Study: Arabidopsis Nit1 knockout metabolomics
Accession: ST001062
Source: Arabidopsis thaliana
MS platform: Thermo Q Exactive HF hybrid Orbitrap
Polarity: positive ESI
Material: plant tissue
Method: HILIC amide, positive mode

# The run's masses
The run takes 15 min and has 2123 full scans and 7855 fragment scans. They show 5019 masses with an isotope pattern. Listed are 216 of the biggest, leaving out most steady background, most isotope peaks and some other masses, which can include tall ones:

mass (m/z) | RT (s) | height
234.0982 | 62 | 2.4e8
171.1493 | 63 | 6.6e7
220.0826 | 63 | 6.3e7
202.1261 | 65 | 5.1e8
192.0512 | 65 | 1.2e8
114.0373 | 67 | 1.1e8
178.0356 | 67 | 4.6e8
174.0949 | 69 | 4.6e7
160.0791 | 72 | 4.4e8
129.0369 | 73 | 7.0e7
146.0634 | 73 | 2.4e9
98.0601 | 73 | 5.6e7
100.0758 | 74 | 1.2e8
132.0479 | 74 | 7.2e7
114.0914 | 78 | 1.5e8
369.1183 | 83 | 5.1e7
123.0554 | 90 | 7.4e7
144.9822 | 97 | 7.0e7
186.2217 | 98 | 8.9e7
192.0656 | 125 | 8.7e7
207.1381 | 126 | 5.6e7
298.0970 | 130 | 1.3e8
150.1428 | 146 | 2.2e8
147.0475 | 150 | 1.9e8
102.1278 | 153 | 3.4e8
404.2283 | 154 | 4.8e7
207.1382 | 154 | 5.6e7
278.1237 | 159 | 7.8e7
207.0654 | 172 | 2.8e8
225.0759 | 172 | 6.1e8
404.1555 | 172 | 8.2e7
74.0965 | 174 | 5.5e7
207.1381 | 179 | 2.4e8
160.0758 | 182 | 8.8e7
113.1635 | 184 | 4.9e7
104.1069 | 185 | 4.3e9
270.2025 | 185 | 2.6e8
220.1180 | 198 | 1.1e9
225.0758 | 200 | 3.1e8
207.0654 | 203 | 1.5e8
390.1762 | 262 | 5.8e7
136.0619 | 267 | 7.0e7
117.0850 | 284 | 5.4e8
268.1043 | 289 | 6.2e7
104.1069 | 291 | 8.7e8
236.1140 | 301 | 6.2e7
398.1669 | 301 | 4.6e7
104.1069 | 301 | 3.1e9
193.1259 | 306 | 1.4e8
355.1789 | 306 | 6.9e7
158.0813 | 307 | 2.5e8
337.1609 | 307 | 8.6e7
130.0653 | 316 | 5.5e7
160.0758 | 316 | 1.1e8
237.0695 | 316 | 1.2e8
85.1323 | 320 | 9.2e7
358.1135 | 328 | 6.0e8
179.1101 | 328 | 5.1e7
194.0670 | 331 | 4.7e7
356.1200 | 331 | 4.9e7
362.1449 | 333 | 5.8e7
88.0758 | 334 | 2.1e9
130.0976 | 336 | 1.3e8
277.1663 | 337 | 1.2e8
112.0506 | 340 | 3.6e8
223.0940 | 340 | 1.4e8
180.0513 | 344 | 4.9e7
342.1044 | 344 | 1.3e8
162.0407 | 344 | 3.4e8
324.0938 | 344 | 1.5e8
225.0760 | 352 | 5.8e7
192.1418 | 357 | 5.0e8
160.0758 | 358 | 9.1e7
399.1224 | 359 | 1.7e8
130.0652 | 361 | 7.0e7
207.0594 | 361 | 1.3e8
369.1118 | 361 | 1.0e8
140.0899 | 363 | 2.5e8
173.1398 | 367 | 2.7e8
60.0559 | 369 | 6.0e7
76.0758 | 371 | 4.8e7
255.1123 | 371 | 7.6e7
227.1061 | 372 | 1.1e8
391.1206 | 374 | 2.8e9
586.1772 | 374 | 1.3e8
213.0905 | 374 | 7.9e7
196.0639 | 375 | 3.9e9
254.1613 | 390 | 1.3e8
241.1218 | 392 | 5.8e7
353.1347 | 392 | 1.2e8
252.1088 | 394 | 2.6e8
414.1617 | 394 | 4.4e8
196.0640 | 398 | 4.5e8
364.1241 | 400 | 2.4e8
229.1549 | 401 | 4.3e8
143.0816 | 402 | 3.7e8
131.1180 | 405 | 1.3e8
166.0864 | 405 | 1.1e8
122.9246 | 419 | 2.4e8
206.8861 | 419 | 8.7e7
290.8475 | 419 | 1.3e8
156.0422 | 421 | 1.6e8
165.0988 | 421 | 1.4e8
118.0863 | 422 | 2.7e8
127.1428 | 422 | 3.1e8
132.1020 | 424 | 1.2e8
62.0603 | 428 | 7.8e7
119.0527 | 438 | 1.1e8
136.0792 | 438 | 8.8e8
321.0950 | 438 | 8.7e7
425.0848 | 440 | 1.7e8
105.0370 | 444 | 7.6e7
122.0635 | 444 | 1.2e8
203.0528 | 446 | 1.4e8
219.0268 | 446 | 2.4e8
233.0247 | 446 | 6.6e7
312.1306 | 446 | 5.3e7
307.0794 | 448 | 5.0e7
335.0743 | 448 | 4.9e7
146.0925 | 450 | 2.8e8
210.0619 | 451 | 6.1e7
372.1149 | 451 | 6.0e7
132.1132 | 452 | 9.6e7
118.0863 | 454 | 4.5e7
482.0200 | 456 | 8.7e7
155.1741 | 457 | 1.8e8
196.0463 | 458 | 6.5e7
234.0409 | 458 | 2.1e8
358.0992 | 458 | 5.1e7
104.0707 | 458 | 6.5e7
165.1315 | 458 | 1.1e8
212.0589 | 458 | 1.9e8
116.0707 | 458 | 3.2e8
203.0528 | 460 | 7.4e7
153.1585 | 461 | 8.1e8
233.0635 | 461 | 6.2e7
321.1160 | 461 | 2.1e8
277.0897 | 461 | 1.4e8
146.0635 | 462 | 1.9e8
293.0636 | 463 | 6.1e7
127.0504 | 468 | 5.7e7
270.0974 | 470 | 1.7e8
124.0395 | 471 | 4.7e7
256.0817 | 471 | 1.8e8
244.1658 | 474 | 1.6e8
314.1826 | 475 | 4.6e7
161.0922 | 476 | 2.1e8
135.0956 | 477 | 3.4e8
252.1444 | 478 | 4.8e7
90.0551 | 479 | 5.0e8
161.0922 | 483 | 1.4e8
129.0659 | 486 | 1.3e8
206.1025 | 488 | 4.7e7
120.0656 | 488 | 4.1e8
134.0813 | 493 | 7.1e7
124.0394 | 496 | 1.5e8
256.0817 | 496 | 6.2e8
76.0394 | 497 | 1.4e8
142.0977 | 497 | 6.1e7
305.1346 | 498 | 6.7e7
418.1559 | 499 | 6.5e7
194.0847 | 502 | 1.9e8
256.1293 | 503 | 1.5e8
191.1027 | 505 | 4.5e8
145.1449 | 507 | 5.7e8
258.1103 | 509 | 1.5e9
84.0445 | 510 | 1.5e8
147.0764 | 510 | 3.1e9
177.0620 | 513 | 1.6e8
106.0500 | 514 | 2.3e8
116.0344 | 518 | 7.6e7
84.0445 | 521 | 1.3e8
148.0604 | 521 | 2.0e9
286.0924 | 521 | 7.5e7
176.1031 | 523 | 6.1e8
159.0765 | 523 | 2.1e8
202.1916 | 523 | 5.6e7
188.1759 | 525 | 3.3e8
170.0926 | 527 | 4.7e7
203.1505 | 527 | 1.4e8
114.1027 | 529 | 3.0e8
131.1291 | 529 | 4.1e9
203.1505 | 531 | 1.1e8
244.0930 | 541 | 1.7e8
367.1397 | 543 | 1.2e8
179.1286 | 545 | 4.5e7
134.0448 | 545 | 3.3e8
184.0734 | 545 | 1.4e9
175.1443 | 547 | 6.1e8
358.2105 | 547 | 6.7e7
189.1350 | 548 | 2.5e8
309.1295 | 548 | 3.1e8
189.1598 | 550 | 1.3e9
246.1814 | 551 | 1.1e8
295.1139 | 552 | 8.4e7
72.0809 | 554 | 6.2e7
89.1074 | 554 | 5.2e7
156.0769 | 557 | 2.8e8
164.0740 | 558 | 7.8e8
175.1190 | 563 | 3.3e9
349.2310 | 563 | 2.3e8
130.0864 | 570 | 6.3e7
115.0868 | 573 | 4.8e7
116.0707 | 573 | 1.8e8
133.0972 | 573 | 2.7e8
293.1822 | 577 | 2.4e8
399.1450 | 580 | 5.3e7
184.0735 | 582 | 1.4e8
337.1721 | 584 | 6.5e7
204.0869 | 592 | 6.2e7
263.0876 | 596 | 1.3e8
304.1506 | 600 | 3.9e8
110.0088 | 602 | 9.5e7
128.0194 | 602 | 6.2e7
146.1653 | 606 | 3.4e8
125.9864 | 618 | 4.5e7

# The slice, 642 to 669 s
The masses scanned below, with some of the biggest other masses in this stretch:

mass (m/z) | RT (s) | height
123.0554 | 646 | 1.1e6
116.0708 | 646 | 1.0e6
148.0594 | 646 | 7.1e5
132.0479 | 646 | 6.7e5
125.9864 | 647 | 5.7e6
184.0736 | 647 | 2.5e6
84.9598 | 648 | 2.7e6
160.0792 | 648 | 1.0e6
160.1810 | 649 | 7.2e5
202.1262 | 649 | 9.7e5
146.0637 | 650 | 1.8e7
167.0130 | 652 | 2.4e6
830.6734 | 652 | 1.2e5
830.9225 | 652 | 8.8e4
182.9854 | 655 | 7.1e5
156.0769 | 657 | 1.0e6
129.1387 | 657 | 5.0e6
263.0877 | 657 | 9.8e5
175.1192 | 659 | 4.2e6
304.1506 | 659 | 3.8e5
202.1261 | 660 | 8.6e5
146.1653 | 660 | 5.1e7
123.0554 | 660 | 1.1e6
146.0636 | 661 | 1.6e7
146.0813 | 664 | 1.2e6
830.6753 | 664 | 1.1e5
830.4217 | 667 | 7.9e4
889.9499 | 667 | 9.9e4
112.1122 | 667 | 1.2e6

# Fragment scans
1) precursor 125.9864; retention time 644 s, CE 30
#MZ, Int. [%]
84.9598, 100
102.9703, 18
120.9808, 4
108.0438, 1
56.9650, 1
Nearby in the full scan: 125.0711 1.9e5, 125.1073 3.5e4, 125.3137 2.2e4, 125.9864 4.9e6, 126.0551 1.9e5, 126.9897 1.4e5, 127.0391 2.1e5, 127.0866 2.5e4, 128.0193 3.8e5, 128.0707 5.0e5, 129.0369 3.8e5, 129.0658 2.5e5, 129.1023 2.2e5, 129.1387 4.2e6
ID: Likely calcium adduct ion: CaC3H4NO2+.

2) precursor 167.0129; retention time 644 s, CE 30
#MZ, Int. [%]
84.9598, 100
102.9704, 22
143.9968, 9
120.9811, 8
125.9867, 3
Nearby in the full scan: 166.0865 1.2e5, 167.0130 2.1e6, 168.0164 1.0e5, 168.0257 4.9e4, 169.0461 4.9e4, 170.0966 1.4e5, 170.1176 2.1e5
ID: Reads as inorganic or metal-containing ion.

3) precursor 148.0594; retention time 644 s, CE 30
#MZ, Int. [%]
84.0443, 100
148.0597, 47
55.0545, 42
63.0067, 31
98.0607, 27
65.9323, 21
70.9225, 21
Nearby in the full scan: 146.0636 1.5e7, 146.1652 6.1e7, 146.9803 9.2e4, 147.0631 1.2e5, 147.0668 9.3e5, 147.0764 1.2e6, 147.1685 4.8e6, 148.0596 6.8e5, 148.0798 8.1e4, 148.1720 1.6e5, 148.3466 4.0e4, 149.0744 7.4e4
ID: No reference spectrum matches. Formula: undetermined. Precursor loses CH2O2 + H2O to 84.0443. Small ions: 84.0443 C4H6NO+.

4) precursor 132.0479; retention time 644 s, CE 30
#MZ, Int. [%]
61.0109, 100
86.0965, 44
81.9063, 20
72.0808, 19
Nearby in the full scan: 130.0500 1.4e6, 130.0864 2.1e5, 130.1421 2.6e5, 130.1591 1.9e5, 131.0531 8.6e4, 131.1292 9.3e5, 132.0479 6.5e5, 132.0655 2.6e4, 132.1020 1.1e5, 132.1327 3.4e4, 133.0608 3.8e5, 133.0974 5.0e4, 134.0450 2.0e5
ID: The ion is C5H10NOS+.
Assigned peaks:
- 72.0808 C4H10N+ loss of COS
- 61.0109 C2H5S+ loss of C3H5NO

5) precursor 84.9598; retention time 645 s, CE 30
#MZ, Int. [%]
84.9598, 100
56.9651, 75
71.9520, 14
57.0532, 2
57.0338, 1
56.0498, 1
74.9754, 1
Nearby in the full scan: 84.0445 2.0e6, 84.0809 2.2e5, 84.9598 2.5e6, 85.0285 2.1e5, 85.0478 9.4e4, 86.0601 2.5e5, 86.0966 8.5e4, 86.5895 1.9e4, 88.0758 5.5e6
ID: Reads as inorganic or metal-containing ion. A better scan would help confirm this.

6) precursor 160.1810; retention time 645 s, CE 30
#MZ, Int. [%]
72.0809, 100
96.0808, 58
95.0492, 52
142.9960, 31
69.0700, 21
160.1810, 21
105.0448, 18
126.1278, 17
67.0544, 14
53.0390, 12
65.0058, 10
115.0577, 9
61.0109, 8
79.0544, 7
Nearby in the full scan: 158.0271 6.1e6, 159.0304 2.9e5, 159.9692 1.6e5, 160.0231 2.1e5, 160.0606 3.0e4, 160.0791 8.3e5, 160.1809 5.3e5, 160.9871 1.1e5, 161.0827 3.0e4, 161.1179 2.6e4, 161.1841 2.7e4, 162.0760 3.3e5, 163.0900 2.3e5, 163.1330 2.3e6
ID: The ion is C8H22N3+. The spectrum may be mixed.

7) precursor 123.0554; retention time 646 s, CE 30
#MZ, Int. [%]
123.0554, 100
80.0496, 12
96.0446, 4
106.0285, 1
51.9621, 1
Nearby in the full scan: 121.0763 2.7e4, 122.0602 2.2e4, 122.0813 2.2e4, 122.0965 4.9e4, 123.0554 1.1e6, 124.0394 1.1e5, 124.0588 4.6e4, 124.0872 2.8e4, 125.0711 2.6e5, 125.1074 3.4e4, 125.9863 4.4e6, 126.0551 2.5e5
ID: Likely Nicotinamide, NC(=O)c1cccnc1 (C6H6N2O, [M+H]+). Class: Pyridines and derivatives.
Assigned peaks:
- 123.0554 precursor
- 106.0285 C6H4NO+ loss of NH3
- 96.0446 C5H6NO+ loss of HCN
- 80.0496 C5H6N+ loss of HNCO
Chance of each structure for C6H6N2O [M+H]+:
- 75% Nicotinamide, NC(=O)c1cccnc1
- 25% none of these

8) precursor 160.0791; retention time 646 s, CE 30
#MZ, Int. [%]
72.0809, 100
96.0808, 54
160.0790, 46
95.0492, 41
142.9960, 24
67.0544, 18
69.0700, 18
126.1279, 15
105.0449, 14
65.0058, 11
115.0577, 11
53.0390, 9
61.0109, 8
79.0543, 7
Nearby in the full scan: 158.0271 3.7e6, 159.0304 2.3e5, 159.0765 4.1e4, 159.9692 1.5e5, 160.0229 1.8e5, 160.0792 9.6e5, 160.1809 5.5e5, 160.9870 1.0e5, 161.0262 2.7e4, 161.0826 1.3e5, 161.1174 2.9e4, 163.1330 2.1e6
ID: Likely 6-methylsulfinylhexanenitrile, C[S+]([O-])CCCCCC#N (C7H13NOS, [M+H]+).
Assigned peaks:
- 160.0790 precursor
- 115.0577 C6H11S+ loss of CH3NO
- 96.0808 C6H10N+ (*CCCCCC#N)
- 95.0492 C6H7O+
- 79.0543 C6H7+
- 72.0809 C4H10N+ loss of C3H4OS
- 69.0700 C5H9+ loss of C2H5NOS
- 67.0544 C5H7+ loss of C2H7NOS
- 65.0058 CH5OS+ loss of C6H9N
- 61.0109 C2H5S+ loss of C5H9NO
- 53.0390 C4H5+ loss of C3H9NOS
Chance of each structure for C7H13NOS [M+H]+:
- 72% 6-methylsulfinylhexanenitrile, C[S+]([O-])CCCCCC#N
- 28% none of these

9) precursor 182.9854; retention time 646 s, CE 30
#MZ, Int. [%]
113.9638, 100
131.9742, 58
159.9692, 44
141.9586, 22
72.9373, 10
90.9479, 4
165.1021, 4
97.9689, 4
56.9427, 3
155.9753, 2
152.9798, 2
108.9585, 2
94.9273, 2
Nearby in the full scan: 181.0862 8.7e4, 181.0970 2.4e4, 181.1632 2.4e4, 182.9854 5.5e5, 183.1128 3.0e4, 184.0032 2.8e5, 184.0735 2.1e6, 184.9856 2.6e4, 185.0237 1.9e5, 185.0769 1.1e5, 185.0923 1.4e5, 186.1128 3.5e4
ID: Reads as inorganic or metal-containing ion.

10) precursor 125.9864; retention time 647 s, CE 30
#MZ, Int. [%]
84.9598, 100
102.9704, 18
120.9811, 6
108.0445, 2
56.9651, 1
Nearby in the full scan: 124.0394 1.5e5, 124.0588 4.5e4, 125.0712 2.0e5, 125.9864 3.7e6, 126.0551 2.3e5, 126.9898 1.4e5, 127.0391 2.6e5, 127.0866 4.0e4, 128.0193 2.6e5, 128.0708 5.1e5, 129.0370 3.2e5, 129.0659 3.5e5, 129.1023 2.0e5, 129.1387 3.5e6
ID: Likely calcium adduct ion: CaC3H4NO2+.

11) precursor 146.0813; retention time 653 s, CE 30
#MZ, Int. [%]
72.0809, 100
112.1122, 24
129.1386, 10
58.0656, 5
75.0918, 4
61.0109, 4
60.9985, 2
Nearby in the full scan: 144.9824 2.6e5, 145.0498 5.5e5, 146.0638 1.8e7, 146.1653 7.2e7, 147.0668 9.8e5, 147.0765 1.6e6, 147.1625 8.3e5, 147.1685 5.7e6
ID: Likely formula C6H11NO3 ([M+H]+, ion C6H12NO3+). Class: Carboxylic acids and derivatives.
Assigned peaks:
- 72.0809 C4H10N+ loss of C2H2O3
- 58.0656 C3H8N+ loss of C3H4O3

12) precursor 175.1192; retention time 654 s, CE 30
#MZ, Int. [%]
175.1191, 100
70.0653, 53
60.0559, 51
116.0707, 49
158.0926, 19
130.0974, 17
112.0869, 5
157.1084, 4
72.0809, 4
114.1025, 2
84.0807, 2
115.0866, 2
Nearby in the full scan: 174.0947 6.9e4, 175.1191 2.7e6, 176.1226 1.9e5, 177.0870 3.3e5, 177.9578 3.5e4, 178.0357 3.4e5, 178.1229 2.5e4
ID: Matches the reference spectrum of Arginine. Formula C6H14N4O2, ion [M+H]+, structure NC(N)=NCCCC(N)C(=O)O.
Assigned peaks:
- 175.1191 precursor
- 158.0926 C6H12N3O2+ loss of NH3
- 157.1084 C6H13N4O+ loss of H2O
- 130.0974 C5H12N3O+ loss of CH3NO
- 116.0707 C5H10NO2+ (*CCCC(N)C(=O)O)
- 115.0866 C5H11N2O+ loss of CH4N2O
- 114.1025 C5H12N3+ loss of CH3NO2
- 112.0869 C5H10N3+ loss of CH5NO2
- 72.0809 C4H10N+ loss of C2H5N3O2
- 70.0653 C4H8N+ loss of C2H7N3O2

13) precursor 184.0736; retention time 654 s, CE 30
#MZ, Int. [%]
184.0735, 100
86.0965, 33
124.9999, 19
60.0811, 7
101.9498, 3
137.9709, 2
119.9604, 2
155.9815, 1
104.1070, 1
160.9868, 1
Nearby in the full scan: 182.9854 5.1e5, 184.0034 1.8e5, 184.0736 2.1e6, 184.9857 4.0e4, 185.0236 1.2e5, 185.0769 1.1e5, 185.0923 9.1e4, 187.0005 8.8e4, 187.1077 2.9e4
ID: [M]+ of C5H15NO4P: Phosphocholine, C[N+](C)(C)CCOP(=O)([O-])O.
Assigned peaks:
- 184.0735 precursor
- 124.9999 C2H6O4P+ loss of C3H9N
- 86.0965 C5H12N+ loss of H3PO4
- 60.0811 C3H10N+ protonated trimethylamine
Chance of each structure for C5H14NO4P [M]+:
- 98% Phosphocholine, C[N+](C)(C)CCOP(=O)([O-])O
- 2% none of these

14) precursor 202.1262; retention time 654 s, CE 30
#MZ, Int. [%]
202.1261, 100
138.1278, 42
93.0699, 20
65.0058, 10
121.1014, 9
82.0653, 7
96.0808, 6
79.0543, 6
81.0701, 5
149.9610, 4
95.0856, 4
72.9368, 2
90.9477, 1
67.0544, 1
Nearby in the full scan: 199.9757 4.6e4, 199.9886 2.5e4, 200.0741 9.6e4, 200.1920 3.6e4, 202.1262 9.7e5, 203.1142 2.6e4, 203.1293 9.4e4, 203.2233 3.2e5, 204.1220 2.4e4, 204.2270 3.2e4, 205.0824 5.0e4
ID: [M+H]+ of C10H19NOS. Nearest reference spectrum 9-methanesulfinylnonanenitrile, CS(=O)CCCCCCCCC#N; the fit is partial, so an isomer is as likely.
Assigned peaks:
- 202.1261 precursor
- 138.1278 C9H16N+ loss of CH4OS
- 121.1014 C9H13+
- 96.0808 C6H10N+ loss of C4H10OS
- 95.0856 C7H11+ loss of C3H9NOS
- 93.0699 C7H9+
- 82.0653 C5H8N+ loss of C5H12OS
- 81.0701 C6H9+ loss of C4H11NOS
- 79.0543 C6H7+

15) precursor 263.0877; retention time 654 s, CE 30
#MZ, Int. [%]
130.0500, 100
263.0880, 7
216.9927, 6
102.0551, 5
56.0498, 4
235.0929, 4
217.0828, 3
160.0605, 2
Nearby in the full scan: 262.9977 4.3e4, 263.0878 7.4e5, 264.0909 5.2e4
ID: Likely formula C9H14N2O7 ([M+H]+, ion C9H15N2O7+). Class: Carboxylic acids and derivatives.
Assigned peaks:
- 263.0880 precursor
- 235.0929 C8H15N2O6+ loss of CO
- 130.0500 C5H8NO3+ loss of C4H7NO4
- 102.0551 C4H8NO2+ loss of C5H7NO5
- 56.0498 C3H6N+
Chance of each structure for C9H14N2O7 [M+H]+:
- 21% O=CN(CCN(CC(=O)O)CC(=O)O)CC(=O)O (in silico)
- 79% none of these

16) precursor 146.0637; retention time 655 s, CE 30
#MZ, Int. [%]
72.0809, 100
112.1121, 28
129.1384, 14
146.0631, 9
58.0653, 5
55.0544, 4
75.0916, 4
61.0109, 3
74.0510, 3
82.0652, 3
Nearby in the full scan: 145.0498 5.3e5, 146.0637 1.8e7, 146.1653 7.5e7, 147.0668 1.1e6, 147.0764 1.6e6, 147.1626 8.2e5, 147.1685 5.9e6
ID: Likely formula C6H11NOS ([M+H]+, ion C6H12NOS+).
Assigned peaks:
- 146.0631 precursor
- 72.0809 C4H10N+ loss of C2H2OS
- 58.0653 C3H8N+ loss of C3H4OS
- 55.0544 C4H7+ loss of C2H5NOS
Chance of each structure for C6H11NOS [M+H]+:
- 12% 2-propan-2-yl-1,3-thiazolidin-4-one, CC(C)C1NC(=O)CS1
- 5% 6,6-dimethylthiomorpholin-3-one, CC1(C)CNC(=O)CS1
- 4% 2-propyl-1,3-thiazolidin-4-one, CCCC1NC(=O)CS1
- 79% none of these

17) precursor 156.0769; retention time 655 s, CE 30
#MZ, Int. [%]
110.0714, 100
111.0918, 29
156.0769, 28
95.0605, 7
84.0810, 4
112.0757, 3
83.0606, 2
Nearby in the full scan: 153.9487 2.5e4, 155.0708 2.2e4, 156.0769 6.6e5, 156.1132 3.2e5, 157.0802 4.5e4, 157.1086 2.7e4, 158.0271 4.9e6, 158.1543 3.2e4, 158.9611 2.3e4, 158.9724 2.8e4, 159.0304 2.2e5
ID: [M+H]+ of C6H9N3O2: histidine, NC(Cc1c[nH]cn1)C(=O)O. Class: Carboxylic acids and derivatives.
Assigned peaks:
- 156.0769 precursor
- 110.0714 C5H8N3+ histidine immonium
- 95.0605 C5H7N2+ loss of CH3NO2
- 84.0810 C5H10N+ loss of CN2O2
Chance of each structure for C6H9N3O2 [M+H]+:
- 91% histidine, NC(Cc1c[nH]cn1)C(=O)O
- 9% none of these

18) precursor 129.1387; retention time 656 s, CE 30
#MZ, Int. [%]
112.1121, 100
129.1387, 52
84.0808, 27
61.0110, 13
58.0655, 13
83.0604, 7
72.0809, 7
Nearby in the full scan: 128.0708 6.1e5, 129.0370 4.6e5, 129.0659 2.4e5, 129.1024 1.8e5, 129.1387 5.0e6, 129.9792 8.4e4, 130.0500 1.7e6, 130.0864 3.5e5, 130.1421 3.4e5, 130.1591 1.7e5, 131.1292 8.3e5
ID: The ion is C7H17N2+. Class: Organonitrogen compounds.
Assigned peaks:
- 129.1387 precursor
- 112.1121 C7H14N+ loss of NH3
- 84.0808 C5H10N+ loss of C2H7N
- 72.0809 C4H10N+ loss of C3H7N
- 58.0655 C3H8N+ loss of C4H9N

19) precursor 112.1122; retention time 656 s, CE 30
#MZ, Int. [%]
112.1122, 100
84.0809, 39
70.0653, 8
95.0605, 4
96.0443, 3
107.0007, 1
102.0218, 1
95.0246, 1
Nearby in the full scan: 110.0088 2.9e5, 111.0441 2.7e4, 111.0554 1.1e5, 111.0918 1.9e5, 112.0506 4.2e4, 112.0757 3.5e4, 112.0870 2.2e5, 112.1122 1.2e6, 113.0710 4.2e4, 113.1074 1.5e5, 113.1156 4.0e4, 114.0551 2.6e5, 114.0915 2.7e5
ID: The ion is C7H14N+.
Assigned peaks:
- 112.1122 precursor
- 84.0809 C5H10N+ loss of C2H4
- 70.0653 C4H8N+ loss of C3H6

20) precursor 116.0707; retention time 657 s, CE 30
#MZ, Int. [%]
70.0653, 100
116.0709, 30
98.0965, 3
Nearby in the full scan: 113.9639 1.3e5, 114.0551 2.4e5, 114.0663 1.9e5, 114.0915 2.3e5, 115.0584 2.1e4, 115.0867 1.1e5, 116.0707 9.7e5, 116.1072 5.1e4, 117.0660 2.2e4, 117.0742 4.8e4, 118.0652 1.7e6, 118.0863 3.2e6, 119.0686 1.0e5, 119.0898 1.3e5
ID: The ion is C5H10NO2+. Class: Carboxylic acids and derivatives. Possibly formed in the source.
Assigned peaks:
- 116.0709 precursor
- 70.0653 C4H8N+ loss of CH2O2

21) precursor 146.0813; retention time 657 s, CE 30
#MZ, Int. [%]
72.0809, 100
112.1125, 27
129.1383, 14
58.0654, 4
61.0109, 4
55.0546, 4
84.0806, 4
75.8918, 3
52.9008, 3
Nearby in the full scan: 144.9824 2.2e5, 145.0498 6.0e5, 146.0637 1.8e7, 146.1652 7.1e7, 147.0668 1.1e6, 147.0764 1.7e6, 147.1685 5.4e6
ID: Likely formula C6H11NO3 ([M+H]+, ion C6H12NO3+). Class: Carboxylic acids and derivatives.
Assigned peaks:
- 72.0809 C4H10N+ loss of C2H2O3
- 58.0654 C3H8N+ loss of C3H4O3
- 55.0546 C4H7+ loss of C2H5NO3

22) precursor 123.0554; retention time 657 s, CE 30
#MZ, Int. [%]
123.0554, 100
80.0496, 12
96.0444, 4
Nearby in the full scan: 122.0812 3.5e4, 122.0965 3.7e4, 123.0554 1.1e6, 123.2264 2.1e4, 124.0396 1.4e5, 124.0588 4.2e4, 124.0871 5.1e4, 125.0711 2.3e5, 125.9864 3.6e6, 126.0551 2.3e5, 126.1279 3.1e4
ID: [M+H]+ of C6H6N2O: Nicotinamide, NC(=O)c1cccnc1. Class: Pyridines and derivatives.
Assigned peaks:
- 123.0554 precursor
- 96.0444 C5H6NO+ loss of HCN
- 80.0496 C5H6N+ loss of HNCO
Chance of each structure for C6H6N2O [M+H]+:
- 93% Nicotinamide, NC(=O)c1cccnc1
- 4% Isonicotinamide, NC(=O)c1ccncc1
- 3% none of these

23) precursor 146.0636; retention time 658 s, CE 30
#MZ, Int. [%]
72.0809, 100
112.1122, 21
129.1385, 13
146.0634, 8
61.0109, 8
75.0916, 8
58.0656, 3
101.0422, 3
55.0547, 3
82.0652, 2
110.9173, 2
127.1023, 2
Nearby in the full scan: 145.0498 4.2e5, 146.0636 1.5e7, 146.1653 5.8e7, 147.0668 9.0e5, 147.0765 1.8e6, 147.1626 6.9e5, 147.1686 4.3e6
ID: Likely formula C6H11NOS ([M+H]+, ion C6H12NOS+).
Assigned peaks:
- 146.0634 precursor
- 72.0809 C4H10N+ loss of C2H2OS
- 61.0109 C2H5S+ loss of C4H7NO
Chance of each structure for C6H11NOS [M+H]+:
- 12% 2-propan-2-yl-1,3-thiazolidin-4-one, CC(C)C1NC(=O)CS1
- 5% 6,6-dimethylthiomorpholin-3-one, CC1(C)CNC(=O)CS1
- 4% 2-propyl-1,3-thiazolidin-4-one, CCCC1NC(=O)CS1
- 79% none of these

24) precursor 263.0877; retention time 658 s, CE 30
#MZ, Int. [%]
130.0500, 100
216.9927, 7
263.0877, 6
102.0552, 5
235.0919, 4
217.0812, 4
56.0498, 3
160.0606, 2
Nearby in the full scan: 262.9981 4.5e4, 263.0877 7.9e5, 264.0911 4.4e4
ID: Likely formula C9H14N2O7 ([M+H]+, ion C9H15N2O7+). Class: Carboxylic acids and derivatives.
Assigned peaks:
- 263.0877 precursor
- 235.0919 C8H15N2O6+ loss of CO
- 130.0500 C5H8NO3+ loss of C4H7NO4
- 102.0552 C4H8NO2+ loss of C5H7NO5
Chance of each structure for C9H14N2O7 [M+H]+:
- 21% O=CN(CCN(CC(=O)O)CC(=O)O)CC(=O)O (in silico)
- 79% none of these

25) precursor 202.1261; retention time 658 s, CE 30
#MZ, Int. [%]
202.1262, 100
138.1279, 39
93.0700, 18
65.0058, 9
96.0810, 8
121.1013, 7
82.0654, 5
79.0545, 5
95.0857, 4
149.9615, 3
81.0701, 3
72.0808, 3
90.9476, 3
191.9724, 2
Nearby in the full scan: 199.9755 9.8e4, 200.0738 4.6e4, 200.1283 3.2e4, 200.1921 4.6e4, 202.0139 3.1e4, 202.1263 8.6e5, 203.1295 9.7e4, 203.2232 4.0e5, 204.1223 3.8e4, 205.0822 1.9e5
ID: Tentative: 9-methanesulfinylnonanenitrile (C10H19NOS, [M+H]+), CS(=O)CCCCCCCCC#N, or a close isomer. Compound class: Organosulfur compounds > Sulfoxides.
Assigned peaks:
- 202.1262 precursor
- 138.1279 C9H16N+ loss of CH4OS
- 121.1013 C9H13+
- 96.0810 C6H10N+ loss of C4H10OS
- 95.0857 C7H11+ loss of C3H9NOS
- 93.0700 C7H9+
- 82.0654 C5H8N+ loss of C5H12OS
- 81.0701 C6H9+ loss of C4H11NOS
- 79.0545 C6H7+

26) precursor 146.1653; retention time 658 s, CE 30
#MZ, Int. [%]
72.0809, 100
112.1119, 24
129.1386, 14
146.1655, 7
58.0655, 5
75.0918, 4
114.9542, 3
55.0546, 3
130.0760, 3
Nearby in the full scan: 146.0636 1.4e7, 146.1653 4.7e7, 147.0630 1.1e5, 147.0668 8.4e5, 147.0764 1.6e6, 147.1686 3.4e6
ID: C7H19N3, seen as [M+H]+. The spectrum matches spermidine, NCCCCNCCCN (MSI level 2). Regioisomers cannot be ruled out by MS2. Compound class: Organic nitrogen compounds / Organonitrogen compounds.
Assigned peaks:
- 146.1655 precursor
- 129.1386 C7H17N2+ loss of NH3
- 75.0918 C3H11N2+ loss of C4H9N
- 72.0809 C4H10N+ (*CCCCN)
- 58.0655 C3H8N+ loss of C4H12N2

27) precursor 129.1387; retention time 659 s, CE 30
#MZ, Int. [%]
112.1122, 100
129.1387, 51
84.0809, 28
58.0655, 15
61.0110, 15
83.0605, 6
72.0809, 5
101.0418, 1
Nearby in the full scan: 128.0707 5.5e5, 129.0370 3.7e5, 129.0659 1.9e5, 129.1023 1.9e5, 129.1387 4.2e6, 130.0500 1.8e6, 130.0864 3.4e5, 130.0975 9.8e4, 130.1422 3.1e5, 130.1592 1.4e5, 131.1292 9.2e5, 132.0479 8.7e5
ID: The ion is C7H17N2+. Class: Organonitrogen compounds.
Assigned peaks:
- 129.1387 precursor
- 112.1122 C7H14N+ loss of NH3
- 84.0809 C5H10N+ loss of C2H7N
- 72.0809 C4H10N+ loss of C3H7N
- 58.0655 C3H8N+ loss of C4H9N

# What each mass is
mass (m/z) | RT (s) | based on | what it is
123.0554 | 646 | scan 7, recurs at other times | likely Nicotinamide, C6H6N2O [M+H]+ (perhaps background, or a peak's tail)
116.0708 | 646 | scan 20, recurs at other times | C5H10NO2+ (perhaps background, or a peak's tail)
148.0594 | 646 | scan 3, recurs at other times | not assigned (perhaps background, or a peak's tail)
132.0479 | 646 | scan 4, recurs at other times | C5H10NOS+ (perhaps background, or a peak's tail)
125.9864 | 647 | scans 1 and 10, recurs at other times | probably a calcium adduct ion (perhaps background, or a peak's tail)
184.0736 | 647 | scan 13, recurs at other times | Phosphocholine, C5H15NO4P [M]+ (perhaps background, or a peak's tail)
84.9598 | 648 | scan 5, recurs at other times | probably an inorganic or metal-containing ion (perhaps background, or a peak's tail)
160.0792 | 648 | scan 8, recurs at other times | likely 6-methylsulfinylhexanenitrile, C7H13NOS [M+H]+ (perhaps background, or a peak's tail)
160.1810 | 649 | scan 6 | probably C8H22N3+ (the spectrum may be mixed)
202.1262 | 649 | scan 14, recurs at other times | tentatively 9-methanesulfinylnonanenitrile or an isomer, C10H19NOS [M+H]+ (perhaps background, or a peak's tail)
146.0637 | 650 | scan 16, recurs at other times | probably C6H11NOS [M+H]+ (perhaps background, or a peak's tail)
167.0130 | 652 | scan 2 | probably an inorganic or metal-containing ion
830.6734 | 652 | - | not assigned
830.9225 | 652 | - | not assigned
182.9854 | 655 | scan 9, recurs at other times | probably an inorganic or metal-containing ion (perhaps background, or a peak's tail)
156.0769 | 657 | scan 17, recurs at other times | histidine, C6H9N3O2 [M+H]+ (perhaps background, or a peak's tail)
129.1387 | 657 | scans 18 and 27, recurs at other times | C7H17N2+ (perhaps background, or a peak's tail)
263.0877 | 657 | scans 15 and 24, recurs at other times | probably C9H14N2O7 [M+H]+ (perhaps background, or a peak's tail)
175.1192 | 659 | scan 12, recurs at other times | putatively Arginine, C6H14N4O2 [M+H]+ (perhaps background, or a peak's tail)
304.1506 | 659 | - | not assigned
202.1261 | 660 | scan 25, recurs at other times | tentatively 9-methanesulfinylnonanenitrile or an isomer, C10H19NOS [M+H]+ (perhaps background, or a peak's tail)
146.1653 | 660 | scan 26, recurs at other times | putatively spermidine, C7H19N3 [M+H]+ (perhaps background, or a peak's tail)
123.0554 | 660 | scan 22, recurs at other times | Nicotinamide, C6H6N2O [M+H]+ (perhaps background, or a peak's tail)
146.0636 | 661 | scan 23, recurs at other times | probably C6H11NOS [M+H]+ (perhaps background, or a peak's tail)
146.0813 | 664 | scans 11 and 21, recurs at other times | probably C6H11NO3 [M+H]+ (perhaps background, or a peak's tail)
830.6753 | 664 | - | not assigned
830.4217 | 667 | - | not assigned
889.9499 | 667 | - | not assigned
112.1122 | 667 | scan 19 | C7H14N+